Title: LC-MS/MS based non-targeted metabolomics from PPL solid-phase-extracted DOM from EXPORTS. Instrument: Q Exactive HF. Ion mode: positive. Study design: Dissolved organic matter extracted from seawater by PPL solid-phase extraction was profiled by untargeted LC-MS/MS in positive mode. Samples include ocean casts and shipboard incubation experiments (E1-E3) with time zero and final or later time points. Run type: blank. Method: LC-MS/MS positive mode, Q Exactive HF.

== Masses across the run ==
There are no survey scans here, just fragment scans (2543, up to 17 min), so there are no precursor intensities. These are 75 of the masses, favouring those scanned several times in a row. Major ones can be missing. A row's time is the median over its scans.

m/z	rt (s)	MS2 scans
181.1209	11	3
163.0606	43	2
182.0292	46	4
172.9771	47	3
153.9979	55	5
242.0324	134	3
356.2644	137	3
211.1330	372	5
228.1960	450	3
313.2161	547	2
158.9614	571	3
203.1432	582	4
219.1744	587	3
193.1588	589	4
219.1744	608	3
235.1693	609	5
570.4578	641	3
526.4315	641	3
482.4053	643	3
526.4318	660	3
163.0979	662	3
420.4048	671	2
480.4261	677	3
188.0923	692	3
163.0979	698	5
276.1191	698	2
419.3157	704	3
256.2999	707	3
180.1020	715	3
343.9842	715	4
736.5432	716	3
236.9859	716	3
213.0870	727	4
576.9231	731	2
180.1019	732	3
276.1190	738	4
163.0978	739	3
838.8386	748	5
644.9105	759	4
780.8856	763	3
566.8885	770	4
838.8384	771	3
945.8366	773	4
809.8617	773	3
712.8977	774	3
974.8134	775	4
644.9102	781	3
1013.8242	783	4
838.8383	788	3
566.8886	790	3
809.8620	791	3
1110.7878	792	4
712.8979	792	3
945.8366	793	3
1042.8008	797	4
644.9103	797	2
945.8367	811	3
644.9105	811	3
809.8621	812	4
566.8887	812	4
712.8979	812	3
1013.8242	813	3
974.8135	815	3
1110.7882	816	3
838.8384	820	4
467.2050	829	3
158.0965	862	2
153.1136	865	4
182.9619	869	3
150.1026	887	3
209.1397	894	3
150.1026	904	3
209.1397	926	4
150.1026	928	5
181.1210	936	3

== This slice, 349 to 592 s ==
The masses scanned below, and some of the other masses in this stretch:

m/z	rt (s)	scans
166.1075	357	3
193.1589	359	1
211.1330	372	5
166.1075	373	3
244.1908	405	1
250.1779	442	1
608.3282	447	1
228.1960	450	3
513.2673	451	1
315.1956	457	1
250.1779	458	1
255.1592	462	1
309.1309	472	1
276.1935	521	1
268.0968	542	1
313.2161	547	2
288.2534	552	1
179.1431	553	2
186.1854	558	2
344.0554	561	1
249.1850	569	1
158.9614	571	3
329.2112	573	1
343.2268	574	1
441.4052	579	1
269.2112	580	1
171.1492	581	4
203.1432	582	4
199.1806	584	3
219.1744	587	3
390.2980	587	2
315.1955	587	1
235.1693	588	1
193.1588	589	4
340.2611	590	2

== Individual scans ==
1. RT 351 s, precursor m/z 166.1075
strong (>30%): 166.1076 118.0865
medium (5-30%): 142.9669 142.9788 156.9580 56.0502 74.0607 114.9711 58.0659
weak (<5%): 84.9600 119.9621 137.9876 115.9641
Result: The ion is C6H16NO4+.
Assigned peaks:
  166.1076 C6H16NO4+ (precursor)
  118.0865 C5H12NO2+ loss of CH4O2
  74.0607 C3H8NO+ loss of C3H8O3
  58.0659 C3H8N+ loss of C3H8O4
  56.0502 C3H6N+
Structure candidates for C6H15NO4 [M+H]+, most likely first:
  45% 2-hydroxy-N,N-bis(2-hydroxyethyl)ethanamine oxide, [O-][N+](CCO)(CCO)CCO
  55% something else

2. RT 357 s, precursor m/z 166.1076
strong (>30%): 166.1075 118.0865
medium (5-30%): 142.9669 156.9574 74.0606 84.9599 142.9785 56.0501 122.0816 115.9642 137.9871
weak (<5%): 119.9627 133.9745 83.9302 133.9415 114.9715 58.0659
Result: The ion is C6H16NO4+.
Assigned peaks:
  166.1075 C6H16NO4+ (precursor)
  122.0816 C4H12NO3+ loss of C2H4O
  118.0865 C5H12NO2+ loss of CH4O2
  74.0606 C3H8NO+ loss of C3H8O3
  58.0659 C3H8N+ loss of C3H8O4
  56.0501 C3H6N+
Structure candidates for C6H15NO4 [M+H]+, most likely first:
  45% 2-hydroxy-N,N-bis(2-hydroxyethyl)ethanamine oxide, [O-][N+](CCO)(CCO)CCO
  55% something else

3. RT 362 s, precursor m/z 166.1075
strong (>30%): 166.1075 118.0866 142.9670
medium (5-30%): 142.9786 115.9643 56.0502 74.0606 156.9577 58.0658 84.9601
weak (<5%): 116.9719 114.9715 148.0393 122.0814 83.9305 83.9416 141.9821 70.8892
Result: The ion is C6H16NO4+.
Assigned peaks:
  166.1075 C6H16NO4+ (precursor)
  122.0814 C4H12NO3+ loss of C2H4O
  118.0866 C5H12NO2+ loss of CH4O2
  74.0606 C3H8NO+ loss of C3H8O3
  58.0658 C3H8N+ loss of C3H8O4
  56.0502 C3H6N+
Structure candidates for C6H15NO4 [M+H]+, most likely first:
  48% 2-hydroxy-N,N-bis(2-hydroxyethyl)ethanamine oxide, [O-][N+](CCO)(CCO)CCO
  52% something else

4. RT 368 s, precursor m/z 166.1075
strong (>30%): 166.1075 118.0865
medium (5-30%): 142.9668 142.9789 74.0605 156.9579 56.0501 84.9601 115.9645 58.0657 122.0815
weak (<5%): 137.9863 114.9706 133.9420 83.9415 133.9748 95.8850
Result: The ion is C6H16NO4+.
Assigned peaks:
  166.1075 C6H16NO4+ (precursor)
  122.0815 C4H12NO3+ loss of C2H4O
  118.0865 C5H12NO2+ loss of CH4O2
  74.0605 C3H8NO+ loss of C3H8O3
  58.0657 C3H8N+ loss of C3H8O4
  56.0501 C3H6N+
Structure candidates for C6H15NO4 [M+H]+, most likely first:
  45% 2-hydroxy-N,N-bis(2-hydroxyethyl)ethanamine oxide, [O-][N+](CCO)(CCO)CCO
  55% something else

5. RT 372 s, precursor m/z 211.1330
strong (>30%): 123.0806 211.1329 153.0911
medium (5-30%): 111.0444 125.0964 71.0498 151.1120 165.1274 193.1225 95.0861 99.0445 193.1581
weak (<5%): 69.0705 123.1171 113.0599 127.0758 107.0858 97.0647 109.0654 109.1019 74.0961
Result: The ion is C12H19O3+.
Assigned peaks:
  211.1329 C12H19O3+ (precursor)
  193.1225 C12H17O2+ loss of H2O
  165.1274 C11H17O+ loss of CH2O2
  153.0911 C9H13O2+ loss of C3H6O
  151.1120 C10H15O+ loss of C2H4O2
  125.0964 C8H13O+ loss of C4H6O2
  123.1171 C9H15+ loss of C3H4O3
  123.0806 C8H11O+ loss of C4H8O2
  113.0599 C6H9O2+ loss of C6H10O
  111.0444 C6H7O2+ loss of C6H12O
  99.0445 C5H7O2+ loss of C7H12O
  95.0861 C7H11+ loss of C5H8O3
  71.0498 C4H7O+ loss of C8H12O2
  69.0705 C5H9+ loss of C7H10O3

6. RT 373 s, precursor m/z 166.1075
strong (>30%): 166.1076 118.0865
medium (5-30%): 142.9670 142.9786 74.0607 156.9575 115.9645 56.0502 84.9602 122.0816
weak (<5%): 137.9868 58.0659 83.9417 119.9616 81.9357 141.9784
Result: The ion is C6H16NO4+.
Assigned peaks:
  166.1076 C6H16NO4+ (precursor)
  122.0816 C4H12NO3+ loss of C2H4O
  118.0865 C5H12NO2+ loss of CH4O2
  74.0607 C3H8NO+ loss of C3H8O3
  58.0659 C3H8N+ loss of C3H8O4
  56.0502 C3H6N+
Structure candidates for C6H15NO4 [M+H]+, most likely first:
  45% 2-hydroxy-N,N-bis(2-hydroxyethyl)ethanamine oxide, [O-][N+](CCO)(CCO)CCO
  55% something else

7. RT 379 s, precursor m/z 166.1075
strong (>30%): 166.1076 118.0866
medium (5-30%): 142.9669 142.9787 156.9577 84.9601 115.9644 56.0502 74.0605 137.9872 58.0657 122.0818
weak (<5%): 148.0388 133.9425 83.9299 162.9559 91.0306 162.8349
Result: The ion is C6H16NO4+.
Assigned peaks:
  166.1076 C6H16NO4+ (precursor)
  122.0818 C4H12NO3+ loss of C2H4O
  118.0866 C5H12NO2+ loss of CH4O2
  74.0605 C3H8NO+ loss of C3H8O3
  58.0657 C3H8N+ loss of C3H8O4
  56.0502 C3H6N+
Structure candidates for C6H15NO4 [M+H]+, most likely first:
  48% 2-hydroxy-N,N-bis(2-hydroxyethyl)ethanamine oxide, [O-][N+](CCO)(CCO)CCO
  52% something else

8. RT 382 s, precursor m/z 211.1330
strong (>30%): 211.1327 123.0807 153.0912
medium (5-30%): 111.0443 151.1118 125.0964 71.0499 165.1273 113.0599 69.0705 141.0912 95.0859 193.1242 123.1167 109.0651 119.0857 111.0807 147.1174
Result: The ion is C12H19O3+.
Assigned peaks:
  211.1327 C12H19O3+ (precursor)
  165.1273 C11H17O+ loss of CH2O2
  153.0912 C9H13O2+ loss of C3H6O
  151.1118 C10H15O+ loss of C2H4O2
  147.1174 C11H15+ loss of CH2O2 + H2O
  141.0912 C8H13O2+ loss of C4H6O
  125.0964 C8H13O+ loss of C4H6O2
  123.1167 C9H15+ loss of C3H4O3
  123.0807 C8H11O+ loss of C4H8O2
  119.0857 C9H11+ loss of C3H8O3
  113.0599 C6H9O2+ loss of C6H10O
  111.0807 C7H11O+ loss of C5H8O2
  111.0443 C6H7O2+ loss of C6H12O
  109.0651 C7H9O+ loss of C5H10O2
  95.0859 C7H11+ loss of C5H8O3
  71.0499 C4H7O+ loss of C8H12O2
  69.0705 C5H9+ loss of C7H10O3

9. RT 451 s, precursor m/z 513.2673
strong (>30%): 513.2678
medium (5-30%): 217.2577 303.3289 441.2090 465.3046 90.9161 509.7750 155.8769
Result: The ion is C24H42NaO10+. Another ion of the same compound would help confirm this.

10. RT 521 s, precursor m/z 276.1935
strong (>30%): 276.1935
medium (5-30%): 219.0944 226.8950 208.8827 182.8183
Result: The ion is C15H27NNaO2+. Another ion of the same compound would help confirm this.

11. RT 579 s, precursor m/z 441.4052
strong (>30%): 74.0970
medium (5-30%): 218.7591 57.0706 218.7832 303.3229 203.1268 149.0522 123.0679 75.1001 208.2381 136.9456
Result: Ranked ion formulas (unconfirmed): C26H53N2O3+, score 0.25.

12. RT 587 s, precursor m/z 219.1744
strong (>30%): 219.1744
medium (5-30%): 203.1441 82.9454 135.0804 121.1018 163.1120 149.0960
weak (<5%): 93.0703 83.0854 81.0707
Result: The ion is C15H23O+.
Assigned peaks:
  219.1744 C15H23O+ (precursor)
  203.1441 C14H19O+ loss of CH4
  163.1120 C11H15O+ loss of C4H8
  149.0960 C10H13O+ loss of C5H10
  135.0804 C9H11O+ loss of C6H12
  121.1018 C9H13+ loss of C6H10O
  93.0703 C7H9+ loss of C8H14O
  83.0854 C6H11+ loss of C9H12O
  81.0707 C6H9+ loss of C9H14O
Structure candidates for C15H22O [M+H]+, most likely first:
  11% Cc1coc2c1CCC1CCCC(C)C21C
  3% 3,5-Di-tert-butylbenzaldehyde, CC(C)(C)c1cc(C=O)cc(C(C)(C)C)c1
  86% something else

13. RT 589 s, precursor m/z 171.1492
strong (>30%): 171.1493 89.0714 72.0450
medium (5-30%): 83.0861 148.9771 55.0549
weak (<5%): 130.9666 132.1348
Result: Ion C9H19N2O+, likely [M+H]+ of C9H18N2O; structure open.
Assigned peaks:
  171.1493 C9H19N2O+ (precursor)
  89.0714 C3H9N2O+ loss of C6H10
  83.0861 C6H11+ loss of C3H8N2O
  72.0450 C3H6NO+ loss of C6H13N
  55.0549 C4H7+ loss of C5H12N2O
Structure candidates for C9H18N2O [M+H]+, most likely first:
  14% 3-Cyclohexyl-1,1-dimethylurea, CN(C)C(=O)NC1CCCCC1
  86% something else

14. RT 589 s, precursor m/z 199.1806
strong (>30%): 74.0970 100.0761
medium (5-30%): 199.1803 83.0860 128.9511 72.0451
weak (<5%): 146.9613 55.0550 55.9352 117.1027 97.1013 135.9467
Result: Ion C11H23N2O+, likely [M+H]+ of C11H22N2O; structure open. Likely class: Organic carbonic acids and derivatives.
Assigned peaks:
  199.1803 C11H23N2O+ (precursor)
  100.0761 C5H10NO+ loss of C6H13N
  83.0860 C6H11+ loss of C5H12N2O
  74.0970 C4H12N+ loss of C7H11NO
  72.0451 C3H6NO+ loss of C8H17N
Structure candidates for C11H22N2O [M+H]+, most likely first:
  20% 3-cyclohexyl-1,1-diethylurea, CCN(CC)C(=O)NC1CCCCC1
  80% something else

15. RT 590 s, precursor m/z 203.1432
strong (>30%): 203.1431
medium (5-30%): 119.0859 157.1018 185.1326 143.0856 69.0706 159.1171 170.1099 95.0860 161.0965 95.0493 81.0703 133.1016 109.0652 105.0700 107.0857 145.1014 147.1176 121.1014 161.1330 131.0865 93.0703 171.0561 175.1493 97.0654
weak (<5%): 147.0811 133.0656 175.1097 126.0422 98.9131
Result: The ion is C14H19O+.
Assigned peaks:
  203.1431 C14H19O+ (precursor)
  185.1326 C14H17+ loss of H2O
  175.1493 C13H19+ loss of CO
  170.1099 C13H14+•
  161.1330 C12H17+ loss of C2H2O
  161.0965 C11H13O+ loss of C3H6
  159.1171 C12H15+ loss of C2H4O
  157.1018 C12H13+ loss of C2H6O
  147.1176 C11H15+ loss of C3H4O
  147.0811 C10H11O+ loss of C4H8
  145.1014 C11H13+ loss of C3H6O
  143.0856 C11H11+ loss of C3H8O
  133.1016 C10H13+ loss of C4H6O
  133.0656 C9H9O+ loss of C5H10
  131.0865 C10H11+ loss of C4H8O
  121.1014 C9H13+ loss of C5H6O
  119.0859 C9H11+ loss of C5H8O
  109.0652 C7H9O+ loss of C7H10
  107.0857 C8H11+ loss of C6H8O
  105.0700 C8H9+ loss of C6H10O
  97.0654 C6H9O+ loss of C8H10
  95.0860 C7H11+ loss of C7H8O
  95.0493 C6H7O+ loss of C8H12
  93.0703 C7H9+ loss of C7H10O
  81.0703 C6H9+ loss of C8H10O
  69.0706 C5H9+ loss of C9H10O

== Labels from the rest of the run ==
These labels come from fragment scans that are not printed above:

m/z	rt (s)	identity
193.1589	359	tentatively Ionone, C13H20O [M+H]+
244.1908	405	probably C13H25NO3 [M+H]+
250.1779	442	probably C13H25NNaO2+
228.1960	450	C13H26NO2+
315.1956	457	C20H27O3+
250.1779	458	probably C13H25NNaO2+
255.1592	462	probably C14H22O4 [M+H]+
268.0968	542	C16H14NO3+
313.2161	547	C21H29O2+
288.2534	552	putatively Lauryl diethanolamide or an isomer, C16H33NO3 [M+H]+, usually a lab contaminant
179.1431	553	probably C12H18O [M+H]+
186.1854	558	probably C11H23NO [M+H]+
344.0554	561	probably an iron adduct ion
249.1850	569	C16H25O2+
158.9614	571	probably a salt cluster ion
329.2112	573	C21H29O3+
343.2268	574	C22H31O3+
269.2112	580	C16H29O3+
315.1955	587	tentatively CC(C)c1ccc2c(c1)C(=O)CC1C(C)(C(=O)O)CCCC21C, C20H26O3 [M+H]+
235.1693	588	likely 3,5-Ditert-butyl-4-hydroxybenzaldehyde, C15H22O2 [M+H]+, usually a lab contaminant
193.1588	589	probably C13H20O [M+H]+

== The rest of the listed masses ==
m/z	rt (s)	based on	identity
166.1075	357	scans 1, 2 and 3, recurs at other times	C6H16NO4+ (perhaps background, or a peak's tail)
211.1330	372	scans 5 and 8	C12H19O3+
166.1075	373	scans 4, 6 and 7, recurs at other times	C6H16NO4+ (perhaps background, or a peak's tail)
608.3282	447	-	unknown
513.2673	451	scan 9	probably C24H42NaO10+
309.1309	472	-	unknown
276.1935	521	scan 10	probably C15H27NNaO2+
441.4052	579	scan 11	unknown
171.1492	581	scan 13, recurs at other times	probably C9H18N2O [M+H]+ (perhaps background, or a peak's tail)
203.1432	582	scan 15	C14H19O+
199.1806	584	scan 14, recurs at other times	probably C11H22N2O [M+H]+ (perhaps background, or a peak's tail)
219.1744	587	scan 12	C15H23O+
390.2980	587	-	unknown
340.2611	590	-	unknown